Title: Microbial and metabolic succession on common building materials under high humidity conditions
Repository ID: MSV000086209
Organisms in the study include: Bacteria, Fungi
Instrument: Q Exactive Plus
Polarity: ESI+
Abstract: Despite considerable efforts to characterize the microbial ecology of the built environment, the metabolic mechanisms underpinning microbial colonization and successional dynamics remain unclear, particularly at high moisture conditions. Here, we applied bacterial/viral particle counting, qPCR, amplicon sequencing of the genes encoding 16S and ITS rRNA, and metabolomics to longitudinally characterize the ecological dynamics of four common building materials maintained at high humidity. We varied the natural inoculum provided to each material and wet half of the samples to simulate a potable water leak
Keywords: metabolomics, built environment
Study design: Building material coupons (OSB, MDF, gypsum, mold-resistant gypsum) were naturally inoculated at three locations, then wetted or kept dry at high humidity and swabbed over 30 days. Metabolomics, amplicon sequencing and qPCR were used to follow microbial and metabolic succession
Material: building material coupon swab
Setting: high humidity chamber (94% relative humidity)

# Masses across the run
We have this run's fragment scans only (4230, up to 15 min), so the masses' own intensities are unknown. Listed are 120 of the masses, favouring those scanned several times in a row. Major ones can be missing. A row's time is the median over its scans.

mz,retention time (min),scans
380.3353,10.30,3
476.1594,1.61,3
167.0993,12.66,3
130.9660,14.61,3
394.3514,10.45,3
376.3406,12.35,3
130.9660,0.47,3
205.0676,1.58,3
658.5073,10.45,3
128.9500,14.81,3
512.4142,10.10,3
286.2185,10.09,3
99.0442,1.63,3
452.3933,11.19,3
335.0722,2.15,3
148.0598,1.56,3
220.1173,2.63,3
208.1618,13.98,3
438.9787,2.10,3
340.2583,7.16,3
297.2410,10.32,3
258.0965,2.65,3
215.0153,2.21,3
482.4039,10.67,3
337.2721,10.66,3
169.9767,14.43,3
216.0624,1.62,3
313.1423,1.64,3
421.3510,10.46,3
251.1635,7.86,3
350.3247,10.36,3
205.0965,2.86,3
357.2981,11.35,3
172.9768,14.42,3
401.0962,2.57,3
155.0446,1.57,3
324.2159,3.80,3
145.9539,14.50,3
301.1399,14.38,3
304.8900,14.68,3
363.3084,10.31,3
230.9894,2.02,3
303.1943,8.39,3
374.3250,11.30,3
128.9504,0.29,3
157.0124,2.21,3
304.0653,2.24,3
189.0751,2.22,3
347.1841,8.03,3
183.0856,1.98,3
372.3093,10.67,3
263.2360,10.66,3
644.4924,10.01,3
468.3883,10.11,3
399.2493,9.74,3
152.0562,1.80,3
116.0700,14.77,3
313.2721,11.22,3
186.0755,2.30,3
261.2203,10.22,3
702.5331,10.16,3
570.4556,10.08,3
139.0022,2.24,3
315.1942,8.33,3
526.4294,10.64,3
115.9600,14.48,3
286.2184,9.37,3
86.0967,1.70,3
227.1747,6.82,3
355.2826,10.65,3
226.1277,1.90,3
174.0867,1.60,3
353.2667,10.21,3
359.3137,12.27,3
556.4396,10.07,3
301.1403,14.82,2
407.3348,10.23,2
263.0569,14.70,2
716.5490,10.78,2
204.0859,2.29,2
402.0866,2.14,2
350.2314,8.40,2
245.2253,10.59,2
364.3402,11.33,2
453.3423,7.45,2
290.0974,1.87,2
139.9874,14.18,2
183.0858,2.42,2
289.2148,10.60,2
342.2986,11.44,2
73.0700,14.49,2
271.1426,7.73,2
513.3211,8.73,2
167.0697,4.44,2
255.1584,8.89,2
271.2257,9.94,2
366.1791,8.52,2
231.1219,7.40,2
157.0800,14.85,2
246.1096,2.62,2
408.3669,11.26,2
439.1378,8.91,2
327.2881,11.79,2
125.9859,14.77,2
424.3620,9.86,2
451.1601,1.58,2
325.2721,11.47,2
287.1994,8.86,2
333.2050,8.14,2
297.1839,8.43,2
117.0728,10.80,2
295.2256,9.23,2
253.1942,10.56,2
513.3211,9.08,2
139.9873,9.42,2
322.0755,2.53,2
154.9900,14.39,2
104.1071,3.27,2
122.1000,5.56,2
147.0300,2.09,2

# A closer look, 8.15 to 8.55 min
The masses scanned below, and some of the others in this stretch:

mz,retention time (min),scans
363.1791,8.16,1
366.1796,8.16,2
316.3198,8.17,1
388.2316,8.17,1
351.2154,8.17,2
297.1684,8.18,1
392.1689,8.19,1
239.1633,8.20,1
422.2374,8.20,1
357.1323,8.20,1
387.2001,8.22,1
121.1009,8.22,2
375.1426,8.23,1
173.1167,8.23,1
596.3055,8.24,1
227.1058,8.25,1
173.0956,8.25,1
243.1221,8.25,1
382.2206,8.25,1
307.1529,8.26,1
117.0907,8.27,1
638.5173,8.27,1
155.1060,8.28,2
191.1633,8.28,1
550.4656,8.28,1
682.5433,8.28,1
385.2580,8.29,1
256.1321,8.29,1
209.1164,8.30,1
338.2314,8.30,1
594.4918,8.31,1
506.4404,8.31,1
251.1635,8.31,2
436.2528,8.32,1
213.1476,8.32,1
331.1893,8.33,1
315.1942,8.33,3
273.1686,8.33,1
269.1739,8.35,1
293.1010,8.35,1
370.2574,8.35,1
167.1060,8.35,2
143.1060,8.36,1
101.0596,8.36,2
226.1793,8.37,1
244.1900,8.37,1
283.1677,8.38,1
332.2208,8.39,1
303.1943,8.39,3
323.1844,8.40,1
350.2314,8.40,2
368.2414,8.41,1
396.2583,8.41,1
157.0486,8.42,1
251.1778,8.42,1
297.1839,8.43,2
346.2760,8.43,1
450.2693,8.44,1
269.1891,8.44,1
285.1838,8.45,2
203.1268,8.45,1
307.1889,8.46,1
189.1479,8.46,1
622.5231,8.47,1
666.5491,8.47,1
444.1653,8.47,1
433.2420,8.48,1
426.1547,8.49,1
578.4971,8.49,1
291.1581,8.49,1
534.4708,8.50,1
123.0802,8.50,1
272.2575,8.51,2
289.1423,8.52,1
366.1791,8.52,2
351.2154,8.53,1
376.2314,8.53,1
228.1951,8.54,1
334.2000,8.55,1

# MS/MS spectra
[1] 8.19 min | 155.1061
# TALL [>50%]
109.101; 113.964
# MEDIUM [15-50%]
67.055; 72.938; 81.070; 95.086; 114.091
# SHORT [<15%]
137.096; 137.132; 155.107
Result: Ion C9H15O2+, likely [M+H]+ of C9H14O2; structure open.

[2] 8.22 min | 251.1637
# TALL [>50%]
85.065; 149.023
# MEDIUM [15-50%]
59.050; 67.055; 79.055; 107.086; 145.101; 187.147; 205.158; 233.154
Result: Ion C15H23O3+, likely [M+H]+ of C15H22O3; structure open.
Peak assignments:
m/z 59.050 C3H7O+
m/z 67.055 C5H7+
m/z 79.055 C6H7+
m/z 85.065 C5H9O+
m/z 107.086 C8H11+
m/z 145.101 C11H13+
m/z 187.147 C14H19+ loss of CH2O2 + H2O
m/z 205.158 C14H21O+ loss of CH2O2
m/z 233.154 C15H21O2+ loss of H2O

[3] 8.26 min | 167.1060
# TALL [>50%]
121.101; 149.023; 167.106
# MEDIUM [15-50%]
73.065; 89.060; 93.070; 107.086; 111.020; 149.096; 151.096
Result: Ion C10H15O2+, likely [M+H]+ of C10H14O2; structure open.
Peak assignments:
m/z 73.065 C4H9O+ loss of C6H6O
m/z 93.070 C7H9+ loss of C3H6O2
m/z 107.086 C8H11+ loss of C2H4O2
m/z 121.101 C9H13+ loss of CH2O2
m/z 149.096 C10H13O+ loss of H2O
m/z 167.106 C10H15O2+ precursor
Ranked candidates for C10H14O2 [M+H]+:
C=C(C)C1CC(=O)C2(C)OC2C1 (0.35)
Nepetalactone, CC1=COC(=O)C2C(C)CCC12 (0.11)
Wine lactone, CC1=CC2OC(=O)C(C)C2CC1 (0.07)
something else (0.47)

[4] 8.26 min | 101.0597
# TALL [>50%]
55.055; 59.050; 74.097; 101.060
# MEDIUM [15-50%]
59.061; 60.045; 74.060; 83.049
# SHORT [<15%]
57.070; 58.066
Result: Likely 5-valerolactone, O=C1CCCCO1 or a close isomer (C5H8O2, [M+H]+). Likely class: Lactones.
Peak assignments:
m/z 55.055 C4H7+ loss of CH2O2
m/z 57.070 C4H9+ loss of CO2
m/z 59.050 C3H7O+ loss of C2H2O
m/z 83.049 C5H7O+ loss of H2O
m/z 101.060 C5H9O2+ precursor
Ranked candidates for C5H8O2 [M+H]+:
5-valerolactone, O=C1CCCCO1 (0.49)
pent-3-enoic acid, CC=CCC(=O)O (0.05)
Gamma-Valerolactone, CC1CCC(=O)O1 (0.05)
3,3-Dimethylacrylic acid, CC(C)=CC(=O)O (0.05)
something else (0.36)

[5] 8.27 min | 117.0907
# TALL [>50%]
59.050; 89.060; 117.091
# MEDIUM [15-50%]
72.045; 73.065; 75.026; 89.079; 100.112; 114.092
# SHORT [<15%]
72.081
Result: Best ion formula, uncertain: C6H13O2+.
Peak assignments:
m/z 59.050 C3H7O+ loss of C3H6O
m/z 73.065 C4H9O+ loss of C2H4O
m/z 89.060 C4H9O2+ loss of C2H4
m/z 117.091 C6H13O2+ precursor

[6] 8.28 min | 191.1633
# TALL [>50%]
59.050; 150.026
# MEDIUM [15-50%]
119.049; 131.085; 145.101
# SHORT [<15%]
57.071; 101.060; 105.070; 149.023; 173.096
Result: Best ion formula, uncertain: C10H23O3+. Some main peaks are unassigned, so the spectrum may be mixed.

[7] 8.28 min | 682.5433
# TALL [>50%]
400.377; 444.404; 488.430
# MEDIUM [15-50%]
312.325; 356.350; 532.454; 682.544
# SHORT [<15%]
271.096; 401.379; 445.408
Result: Best ion formula, uncertain: C36H76NO10+. Another ion of the same compound would help confirm this.
Peak assignments:
m/z 312.325 C20H42NO+
m/z 400.377 C24H50NO3+
m/z 444.404 C26H54NO4+
m/z 488.430 C28H58NO5+
m/z 682.544 C36H76NO10+ precursor

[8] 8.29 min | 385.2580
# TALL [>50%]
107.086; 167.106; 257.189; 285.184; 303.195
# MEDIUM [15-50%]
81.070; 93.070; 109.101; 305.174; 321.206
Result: By mass alone: 109.101 C8H13+, 107.086 C8H11+, 93.070 C7H9+, 81.070 C6H9+. Formula candidates: C21H37O6+, score 0.44; C22H33N4O2+, score 0.08. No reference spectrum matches.

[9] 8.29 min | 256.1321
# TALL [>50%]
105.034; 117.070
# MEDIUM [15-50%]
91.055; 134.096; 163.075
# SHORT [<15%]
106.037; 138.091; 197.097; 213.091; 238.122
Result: C16H17NO2, [M+H]+: N-Benzoyl-L-phenylalaninol or an isomer (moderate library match). O=C(NC(CO)Cc1ccccc1)c1ccccc1.
Peak assignments:
m/z 91.055 C7H7+
m/z 105.034 C7H5O+
m/z 117.070 C9H9+
m/z 134.096 C9H12N+
m/z 238.122 C16H16NO+ loss of H2O

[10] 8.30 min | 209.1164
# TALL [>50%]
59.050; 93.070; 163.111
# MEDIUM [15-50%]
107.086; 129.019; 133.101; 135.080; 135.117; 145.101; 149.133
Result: Ion C12H17O3+, likely [M+H]+ of C12H16O3; structure open.
Peak assignments:
m/z 59.050 C3H7O+
m/z 93.070 C7H9+
m/z 107.086 C8H11+
m/z 133.101 C10H13+ loss of C2H4O3
m/z 135.080 C9H11O+ loss of C3H6O2
m/z 135.117 C10H15+ loss of C2H2O3
m/z 145.101 C11H13+ loss of CH2O2 + H2O
m/z 163.111 C11H15O+ loss of CH2O2

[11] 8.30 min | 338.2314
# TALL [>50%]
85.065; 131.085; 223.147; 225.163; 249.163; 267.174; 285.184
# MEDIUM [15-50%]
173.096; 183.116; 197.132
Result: Ion C19H32NO4+, likely [M+NH4]+ of C19H28O4; structure open.
Peak assignments:
m/z 85.065 C5H9O+
m/z 131.085 C10H11+
m/z 173.096 C12H13O+
m/z 183.116 C14H15+
m/z 223.147 C17H19+
m/z 225.163 C17H21+
m/z 249.163 C19H21+
m/z 267.174 C19H23O+
m/z 285.184 C19H25O2+ loss of 2 H2O + NH3
Ranked candidates for C19H28O4 [M+NH4]+:
Monacolin J, CC1C=C2C=CC(C)C(CCC3CC(O)CC(=O)O3)C2C(O)C1 (0.08)
CC12CCC(O)CC1=CC(O)C1C2CCC2(C)C(=O)CC(O)C12 (0.07)
CC12CC(O)C3C(C(O)C=C4CC(O)CCC43C)C1CCC2=O (0.06)
something else (0.79)

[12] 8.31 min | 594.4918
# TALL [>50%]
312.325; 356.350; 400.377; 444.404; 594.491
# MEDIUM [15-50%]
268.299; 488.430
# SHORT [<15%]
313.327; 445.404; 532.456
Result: Level 4: C32H67NO8 | [M+H]+.
Peak assignments:
m/z 268.299 C18H38N+
m/z 312.325 C20H42NO+
m/z 356.350 C22H46NO2+
m/z 400.377 C24H50NO3+
m/z 444.404 C26H54NO4+
m/z 488.430 C28H58NO5+
m/z 532.456 C30H62NO6+ loss of C2H6O2
m/z 594.491 C32H68NO8+ precursor

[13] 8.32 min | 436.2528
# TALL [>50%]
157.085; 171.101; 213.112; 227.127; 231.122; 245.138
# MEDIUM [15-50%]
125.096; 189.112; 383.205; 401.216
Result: Best ion formula, uncertain: C20H38NO9+.
Peak assignments:
m/z 125.096 C8H13O+
m/z 157.085 C8H13O3+
m/z 171.101 C9H15O3+
m/z 189.112 C9H17O4+
m/z 213.112 C11H17O4+
m/z 227.127 C12H19O4+
m/z 231.122 C11H19O5+
m/z 245.138 C12H21O5+
m/z 383.205 C20H31O7+ loss of 2 H2O + NH3
m/z 401.216 C20H33O8+ loss of H2O + NH3

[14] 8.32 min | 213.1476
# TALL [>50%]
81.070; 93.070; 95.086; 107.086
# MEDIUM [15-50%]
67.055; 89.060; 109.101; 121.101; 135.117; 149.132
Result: The ion is C12H21O3+.
Peak assignments:
m/z 67.055 C5H7+
m/z 81.070 C6H9+
m/z 93.070 C7H9+
m/z 95.086 C7H11+
m/z 107.086 C8H11+
m/z 109.101 C8H13+
m/z 121.101 C9H13+ loss of C3H8O3
m/z 135.117 C10H15+ loss of C2H6O3
m/z 149.132 C11H17+ loss of CH2O2 + H2O

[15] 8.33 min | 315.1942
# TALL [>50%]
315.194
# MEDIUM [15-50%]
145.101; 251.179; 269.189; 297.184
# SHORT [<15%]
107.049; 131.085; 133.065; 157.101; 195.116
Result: The ion is C20H27O3+. May be an in-source fragment.
Peak assignments:
m/z 107.049 C7H7O+
m/z 131.085 C10H11+
m/z 133.065 C9H9O+
m/z 145.101 C11H13+
m/z 157.101 C12H13+
m/z 195.116 C15H15+
m/z 251.179 C19H23+ loss of CH2O2 + H2O
m/z 269.189 C19H25O+ loss of CH2O2
m/z 297.184 C20H25O2+ loss of H2O
m/z 315.194 C20H27O3+ precursor

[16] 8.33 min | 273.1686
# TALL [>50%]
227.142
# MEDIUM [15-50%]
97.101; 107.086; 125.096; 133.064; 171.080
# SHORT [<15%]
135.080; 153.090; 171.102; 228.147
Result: Best ion formula, uncertain: C14H25O5+.
Peak assignments:
m/z 97.101 C7H13+
m/z 107.086 C8H11+
m/z 125.096 C8H13O+
m/z 133.064 C9H9O+
m/z 135.080 C9H11O+
m/z 153.090 C9H13O2+
m/z 171.080 C12H11O+
m/z 171.102 C9H15O3+

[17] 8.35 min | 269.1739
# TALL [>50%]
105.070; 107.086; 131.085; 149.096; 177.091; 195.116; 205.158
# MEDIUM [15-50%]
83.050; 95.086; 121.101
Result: Ion C15H25O4+, likely [M+H]+ of C15H24O4; structure open.
Peak assignments:
m/z 83.050 C5H7O+
m/z 95.086 C7H11+
m/z 105.070 C8H9+
m/z 107.086 C8H11+
m/z 121.101 C9H13+
m/z 131.085 C10H11+
m/z 149.096 C10H13O+
m/z 205.158 C14H21O+ loss of CH2O2 + H2O

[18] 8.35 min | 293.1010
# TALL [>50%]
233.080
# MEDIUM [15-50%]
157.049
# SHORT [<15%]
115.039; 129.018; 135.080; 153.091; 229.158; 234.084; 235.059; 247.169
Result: Ion C15H17O6+, likely [M+H]+ of C15H16O6; structure open.
Peak assignments:
m/z 115.039 C5H7O3+
m/z 129.018 C5H5O4+
m/z 135.080 C9H11O+
m/z 153.091 C9H13O2+
m/z 157.049 C7H9O4+
m/z 233.080 C13H13O4+ loss of C2H4O2
m/z 235.059 C12H11O5+ loss of C3H6O

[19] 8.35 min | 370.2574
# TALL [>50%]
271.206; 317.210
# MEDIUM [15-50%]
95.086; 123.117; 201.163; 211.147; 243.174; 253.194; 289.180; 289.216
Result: Ion C20H36NO5+, likely [M+NH4]+ of C20H32O5; structure open.
Peak assignments:
m/z 95.086 C7H11+
m/z 123.117 C9H15+
m/z 201.163 C15H21+
m/z 243.174 C17H23O+
m/z 253.194 C19H25+
m/z 271.206 C19H27O+
m/z 289.180 C18H25O3+
m/z 289.216 C19H29O2+
m/z 317.210 C20H29O3+ loss of 2 H2O + NH3

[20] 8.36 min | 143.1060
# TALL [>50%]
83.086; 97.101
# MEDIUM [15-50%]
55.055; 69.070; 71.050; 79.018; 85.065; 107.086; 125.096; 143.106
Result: Ion C8H15O2+, likely [M+H]+ of C8H14O2; structure open.
Peak assignments:
m/z 55.055 C4H7+ loss of C4H8O2
m/z 69.070 C5H9+ loss of C3H6O2
m/z 71.050 C4H7O+ loss of C4H8O
m/z 83.086 C6H11+ loss of C2H4O2
m/z 85.065 C5H9O+ loss of C3H6O
m/z 97.101 C7H13+ loss of CH2O2
m/z 107.086 C8H11+ loss of 2 H2O
m/z 125.096 C8H13O+ loss of H2O
m/z 143.106 C8H15O2+ precursor
Ranked candidates for C8H14O2 [M+H]+:
CCCC1CCCC(=O)O1 (0.15)
Cyclohexyl acetate, CC(=O)OC1CCCCC1 (0.07)
hex-2-enyl acetate, CCCC=CCOC(C)=O (0.03)
something else (0.75)

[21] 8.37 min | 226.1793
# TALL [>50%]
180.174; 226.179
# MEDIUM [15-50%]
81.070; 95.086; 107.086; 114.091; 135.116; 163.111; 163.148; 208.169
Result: The ion is C13H24NO2+.
Peak assignments:
m/z 81.070 C6H9+
m/z 95.086 C7H11+
m/z 107.086 C8H11+
m/z 114.091 C6H12NO+
m/z 135.116 C10H15+ loss of C3H9NO2
m/z 163.111 C11H15O+
m/z 163.148 C12H19+ loss of CH5NO2
m/z 180.174 C12H22N+ loss of CH2O2
m/z 208.169 C13H22NO+ loss of H2O
m/z 226.179 C13H24NO2+ precursor

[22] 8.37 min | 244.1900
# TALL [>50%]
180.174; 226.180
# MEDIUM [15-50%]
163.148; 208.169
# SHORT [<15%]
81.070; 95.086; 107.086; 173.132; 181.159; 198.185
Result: Ion C13H26NO3+, likely [M+H]+ of C13H25NO3; structure open. Likely class: Fatty Acyls.
Peak assignments:
m/z 81.070 C6H9+
m/z 95.086 C7H11+
m/z 107.086 C8H11+
m/z 163.148 C12H19+
m/z 173.132 C13H17+
m/z 180.174 C12H22N+ loss of CH2O2 + H2O
m/z 181.159 C12H21O+ loss of CH5NO2
m/z 198.185 C12H24NO+ loss of CH2O2
m/z 208.169 C13H22NO+ loss of 2 H2O
m/z 226.180 C13H24NO2+ loss of H2O
Ranked candidates for C13H25NO3 [M+H]+:
13-amino-13-oxotridecanoic acid, NC(=O)CCCCCCCCCCCC(=O)O (in silico) (0.21)
something else (0.79)

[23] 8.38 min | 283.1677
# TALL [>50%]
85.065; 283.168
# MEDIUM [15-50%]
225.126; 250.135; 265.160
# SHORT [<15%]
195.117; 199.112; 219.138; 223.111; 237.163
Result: The ion is C19H23O2+.
Peak assignments:
m/z 85.065 C5H9O+
m/z 195.117 C15H15+ loss of C4H8O2
m/z 199.112 C14H15O+ loss of C5H8O
m/z 219.138 C14H19O2+ loss of C5H4
m/z 223.111 C16H15O+ loss of C3H8O
m/z 237.163 C18H21+ loss of CH2O2
m/z 250.135 C18H18O+•
m/z 283.168 C19H23O2+ precursor

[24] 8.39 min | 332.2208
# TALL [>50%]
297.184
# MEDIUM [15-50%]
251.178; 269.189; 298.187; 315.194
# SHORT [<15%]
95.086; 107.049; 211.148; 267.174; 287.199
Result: The ion is C20H30NO3+.
Peak assignments:
m/z 95.086 C7H11+
m/z 107.049 C7H7O+
m/z 211.148 C16H19+
m/z 251.178 C19H23+
m/z 267.174 C19H23O+
m/z 269.189 C19H25O+ loss of CH5NO2
m/z 287.199 C19H27O2+ loss of CH3NO
m/z 297.184 C20H25O2+ loss of H2O + NH3

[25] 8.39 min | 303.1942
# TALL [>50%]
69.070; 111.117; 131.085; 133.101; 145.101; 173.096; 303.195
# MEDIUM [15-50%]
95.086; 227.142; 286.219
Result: The ion is C19H27O3+.
Peak assignments:
m/z 69.070 C5H9+
m/z 95.086 C7H11+
m/z 111.117 C8H15+
m/z 131.085 C10H11+
m/z 133.101 C10H13+
m/z 145.101 C11H13+
m/z 173.096 C12H13O+
m/z 227.142 C16H19O+ loss of C3H8O2
m/z 303.195 C19H27O3+ precursor

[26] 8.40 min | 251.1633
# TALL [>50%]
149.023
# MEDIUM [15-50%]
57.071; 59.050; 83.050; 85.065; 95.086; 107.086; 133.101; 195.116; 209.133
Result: Elutes with scan 17, and the two masses fit one molecule, C15H24O4, as [M+H]+ there and [M+H-H2O]+ here. That would make the ion C15H23O3+.
Peak assignments:
m/z 57.071 C4H9+
m/z 59.050 C3H7O+
m/z 83.050 C5H7O+
m/z 85.065 C5H9O+
m/z 95.086 C7H11+
m/z 107.086 C8H11+
m/z 133.101 C10H13+

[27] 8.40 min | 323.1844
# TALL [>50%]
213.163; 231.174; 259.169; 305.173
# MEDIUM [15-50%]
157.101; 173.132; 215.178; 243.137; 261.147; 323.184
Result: Ion C18H27O5+, likely [M+H]+ of C18H26O5; structure open.
Peak assignments:
m/z 157.101 C12H13+
m/z 173.132 C13H17+
m/z 213.163 C16H21+
m/z 231.174 C16H23O+ loss of C2H4O4
m/z 243.137 C16H19O2+
m/z 259.169 C17H23O2+ loss of CH2O2 + H2O
m/z 261.147 C16H21O3+ loss of C2H6O2
m/z 323.184 C18H27O5+ precursor

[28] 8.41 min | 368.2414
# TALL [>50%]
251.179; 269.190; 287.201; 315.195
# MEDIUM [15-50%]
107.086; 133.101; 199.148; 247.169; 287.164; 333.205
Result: Ion C20H34NO5+, likely [M+NH4]+ of C20H30O5; structure open.
Peak assignments:
m/z 107.086 C8H11+
m/z 133.101 C10H13+
m/z 199.148 C15H19+
m/z 247.169 C16H23O2+
m/z 251.179 C19H23+
m/z 269.190 C19H25O+
m/z 287.164 C18H23O3+
m/z 287.201 C19H27O2+
m/z 315.195 C20H27O3+ loss of 2 H2O + NH3
m/z 333.205 C20H29O4+ loss of H2O + NH3

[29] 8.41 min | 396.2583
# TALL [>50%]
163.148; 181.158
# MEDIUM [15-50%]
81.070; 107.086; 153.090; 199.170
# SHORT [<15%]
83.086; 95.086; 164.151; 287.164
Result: Ion C18H38NO8+, likely [M+NH4]+ of C18H34O8; structure open.
Peak assignments:
m/z 81.070 C6H9+
m/z 83.086 C6H11+
m/z 95.086 C7H11+
m/z 107.086 C8H11+
m/z 153.090 C9H13O2+
m/z 163.148 C12H19+
m/z 181.158 C12H21O+
m/z 199.170 C12H23O2+

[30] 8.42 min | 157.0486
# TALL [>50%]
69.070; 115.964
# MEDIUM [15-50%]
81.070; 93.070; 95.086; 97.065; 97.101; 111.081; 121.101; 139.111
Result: Best ion formula, uncertain: C7H9O4+. A better scan would help confirm this. Some main peaks are unassigned, so the spectrum may be mixed.

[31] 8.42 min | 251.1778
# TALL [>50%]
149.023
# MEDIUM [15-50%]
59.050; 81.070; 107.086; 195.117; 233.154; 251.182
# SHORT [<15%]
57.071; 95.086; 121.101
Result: Best ion formula, uncertain: C19H23+. Another ion of the same compound would help confirm this. Some main peaks are unassigned, so the spectrum may be mixed.

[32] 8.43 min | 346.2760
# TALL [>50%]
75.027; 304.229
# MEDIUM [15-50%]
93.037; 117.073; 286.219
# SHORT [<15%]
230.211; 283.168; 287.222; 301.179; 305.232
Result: Best ion formula, uncertain: C19H40NO2S+. A better scan would help confirm this.
Peak assignments:
m/z 75.027 C3H7S+
m/z 93.037 C3H9OS+
m/z 117.073 C6H13S+
m/z 230.211 C13H28NO2+
m/z 286.219 C16H32NOS+ loss of C3H8O
m/z 304.229 C16H34NO2S+ loss of C3H6

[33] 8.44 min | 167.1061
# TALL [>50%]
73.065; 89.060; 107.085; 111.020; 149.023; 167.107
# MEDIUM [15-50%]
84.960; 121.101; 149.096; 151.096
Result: The ion is C10H15O2+.
Peak assignments:
m/z 73.065 C4H9O+ loss of C6H6O
m/z 107.085 C8H11+ loss of C2H4O2
m/z 121.101 C9H13+ loss of CH2O2
m/z 149.096 C10H13O+ loss of H2O
m/z 167.107 C10H15O2+ precursor

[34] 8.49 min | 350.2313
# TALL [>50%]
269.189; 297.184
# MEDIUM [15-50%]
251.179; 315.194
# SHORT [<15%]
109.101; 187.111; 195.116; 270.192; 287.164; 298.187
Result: The ion is C20H32NO4+.
Peak assignments:
m/z 109.101 C8H13+
m/z 187.111 C13H15O+
m/z 251.179 C19H23+
m/z 269.189 C19H25O+
m/z 287.164 C18H23O3+
m/z 297.184 C20H25O2+ loss of 2 H2O + NH3
m/z 315.194 C20H27O3+ loss of H2O + NH3

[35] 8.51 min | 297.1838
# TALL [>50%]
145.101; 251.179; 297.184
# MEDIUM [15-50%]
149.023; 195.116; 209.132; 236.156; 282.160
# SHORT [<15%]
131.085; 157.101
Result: The ion is C20H25O2+. Likely class: Prenol lipids. May be an in-source fragment.
Peak assignments:
m/z 131.085 C10H11+
m/z 145.101 C11H13+
m/z 157.101 C12H13+
m/z 195.116 C15H15+
m/z 209.132 C16H17+ loss of C4H8O2
m/z 236.156 C18H20+•
m/z 251.179 C19H23+ loss of CH2O2
m/z 282.160 C19H22O2+•
m/z 297.184 C20H25O2+ precursor

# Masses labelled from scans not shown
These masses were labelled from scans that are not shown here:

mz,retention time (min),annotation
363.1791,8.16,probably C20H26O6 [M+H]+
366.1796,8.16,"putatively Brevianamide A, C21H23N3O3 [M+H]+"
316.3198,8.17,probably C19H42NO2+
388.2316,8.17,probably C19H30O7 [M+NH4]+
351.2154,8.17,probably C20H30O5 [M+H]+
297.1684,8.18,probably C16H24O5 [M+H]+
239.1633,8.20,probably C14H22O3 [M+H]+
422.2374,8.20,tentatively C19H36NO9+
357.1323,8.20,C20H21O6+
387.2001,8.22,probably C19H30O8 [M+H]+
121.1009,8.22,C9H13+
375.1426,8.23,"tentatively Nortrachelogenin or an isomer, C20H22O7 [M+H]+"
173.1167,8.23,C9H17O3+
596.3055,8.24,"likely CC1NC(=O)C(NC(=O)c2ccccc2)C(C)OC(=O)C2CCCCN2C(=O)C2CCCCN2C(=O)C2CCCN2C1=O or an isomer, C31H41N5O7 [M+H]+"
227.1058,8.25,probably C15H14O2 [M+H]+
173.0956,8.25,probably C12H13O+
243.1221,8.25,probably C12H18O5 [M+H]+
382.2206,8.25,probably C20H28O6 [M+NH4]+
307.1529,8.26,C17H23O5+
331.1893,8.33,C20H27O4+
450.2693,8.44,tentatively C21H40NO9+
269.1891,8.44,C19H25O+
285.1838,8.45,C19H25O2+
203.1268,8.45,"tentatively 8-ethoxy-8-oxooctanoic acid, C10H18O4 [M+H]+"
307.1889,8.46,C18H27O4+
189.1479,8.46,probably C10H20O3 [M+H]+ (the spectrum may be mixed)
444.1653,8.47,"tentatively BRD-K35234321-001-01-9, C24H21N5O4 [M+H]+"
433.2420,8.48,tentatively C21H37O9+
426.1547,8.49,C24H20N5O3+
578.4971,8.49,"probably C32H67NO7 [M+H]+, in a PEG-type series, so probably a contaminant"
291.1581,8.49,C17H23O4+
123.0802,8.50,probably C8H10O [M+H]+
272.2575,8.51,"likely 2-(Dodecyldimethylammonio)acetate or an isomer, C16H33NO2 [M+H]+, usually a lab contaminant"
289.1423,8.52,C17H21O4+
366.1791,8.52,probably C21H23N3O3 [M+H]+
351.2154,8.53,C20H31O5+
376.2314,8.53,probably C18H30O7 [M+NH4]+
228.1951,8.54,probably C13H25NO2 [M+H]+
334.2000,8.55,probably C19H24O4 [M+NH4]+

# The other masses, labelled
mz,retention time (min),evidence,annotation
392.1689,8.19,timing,probably [M+NH4]+ of the molecule that gives 375.1426 (tentatively Nortrachelogenin or an isomer)
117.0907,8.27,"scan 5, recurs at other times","tentatively C6H13O2+ (perhaps background, or a peak's tail)"
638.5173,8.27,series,"probably a PEG-type polymer or detergent, in a series with steps of C2H4O"
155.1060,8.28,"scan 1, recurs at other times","probably C9H14O2 [M+H]+ (perhaps background, or a peak's tail)"
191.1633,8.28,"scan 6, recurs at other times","tentatively C10H23O3+ (the spectrum may be mixed) (perhaps background, or a peak's tail)"
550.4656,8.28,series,"probably a PEG-type polymer or detergent, in a series with steps of C2H4O"
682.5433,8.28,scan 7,"tentatively C36H76NO10+, in a PEG-type series, so probably a contaminant"
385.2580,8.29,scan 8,unlabelled
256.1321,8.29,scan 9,"tentatively N-Benzoyl-L-phenylalaninol or an isomer, C16H17NO2 [M+H]+"
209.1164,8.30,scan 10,probably C12H16O3 [M+H]+
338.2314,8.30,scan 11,probably C19H28O4 [M+NH4]+
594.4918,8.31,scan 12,"probably C32H67NO8 [M+H]+, in a PEG-type series, so probably a contaminant"
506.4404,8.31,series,"probably a PEG-type polymer or detergent, in a series with steps of C2H4O"
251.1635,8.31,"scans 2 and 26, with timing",probably [M+H-H2O]+ of the molecule that gives 269.1739 (C15H24O4)
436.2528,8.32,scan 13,tentatively C20H38NO9+
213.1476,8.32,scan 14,C12H21O3+
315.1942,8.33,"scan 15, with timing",probably [M+H-2H2O]+ of the molecule that gives 368.2414 (C20H30O5)
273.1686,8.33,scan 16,tentatively C14H25O5+
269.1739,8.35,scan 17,probably C15H24O4 [M+H]+
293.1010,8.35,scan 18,probably C15H16O6 [M+H]+
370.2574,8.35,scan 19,probably C20H32O5 [M+NH4]+
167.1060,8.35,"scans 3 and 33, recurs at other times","probably C10H14O2 [M+H]+ (perhaps background, or a peak's tail)"
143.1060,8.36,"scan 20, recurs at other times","probably C8H14O2 [M+H]+ (perhaps background, or a peak's tail)"
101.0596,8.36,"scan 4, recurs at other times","likely 5-valerolactone or an isomer, C5H8O2 [M+H]+ (perhaps background, or a peak's tail)"
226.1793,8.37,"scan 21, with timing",probably [M+H-H2O]+ of the molecule that gives 244.1900 (C13H25NO3)
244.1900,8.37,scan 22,probably C13H25NO3 [M+H]+
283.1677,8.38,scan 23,C19H23O2+
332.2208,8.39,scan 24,C20H30NO3+
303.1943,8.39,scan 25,C19H27O3+
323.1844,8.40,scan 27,probably C18H26O5 [M+H]+
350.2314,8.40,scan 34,C20H32NO4+
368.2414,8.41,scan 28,probably C20H30O5 [M+NH4]+
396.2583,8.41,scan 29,probably C18H34O8 [M+NH4]+
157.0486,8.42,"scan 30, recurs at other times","tentatively C7H9O4+ (the spectrum may be mixed) (perhaps background, or a peak's tail)"
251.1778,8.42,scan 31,tentatively C19H23+ (the spectrum may be mixed)
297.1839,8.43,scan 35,C20H25O2+
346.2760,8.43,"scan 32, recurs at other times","tentatively C19H40NO2S+ (perhaps background, or a peak's tail)"
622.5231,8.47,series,"probably a PEG-type polymer or detergent, in a series with steps of C2H4O"
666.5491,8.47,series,"probably a PEG-type polymer or detergent, in a series with steps of C2H4O"
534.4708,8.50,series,"probably a PEG-type polymer or detergent, in a series with steps of C2H4O"

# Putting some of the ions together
- At 8.23 min, 2 masses probably come from one molecule, tentatively Nortrachelogenin or an isomer (C20H22O7): 375.1426 [M+H]+ and 392.1689 [M+NH4]+.
- At 8.35 min, 2 masses probably come from one molecule, C15H24O4: 269.1739 [M+H]+ and 251.1635 [M+H-H2O]+.
- At 8.37 min, 2 masses probably come from one molecule, C13H25NO3: 244.1900 [M+H]+ and 226.1793 [M+H-H2O]+.
- At 8.41 min, 2 masses probably come from one molecule, C20H30O5: 368.2414 [M+NH4]+ and 315.1942 [M+H-2H2O]+.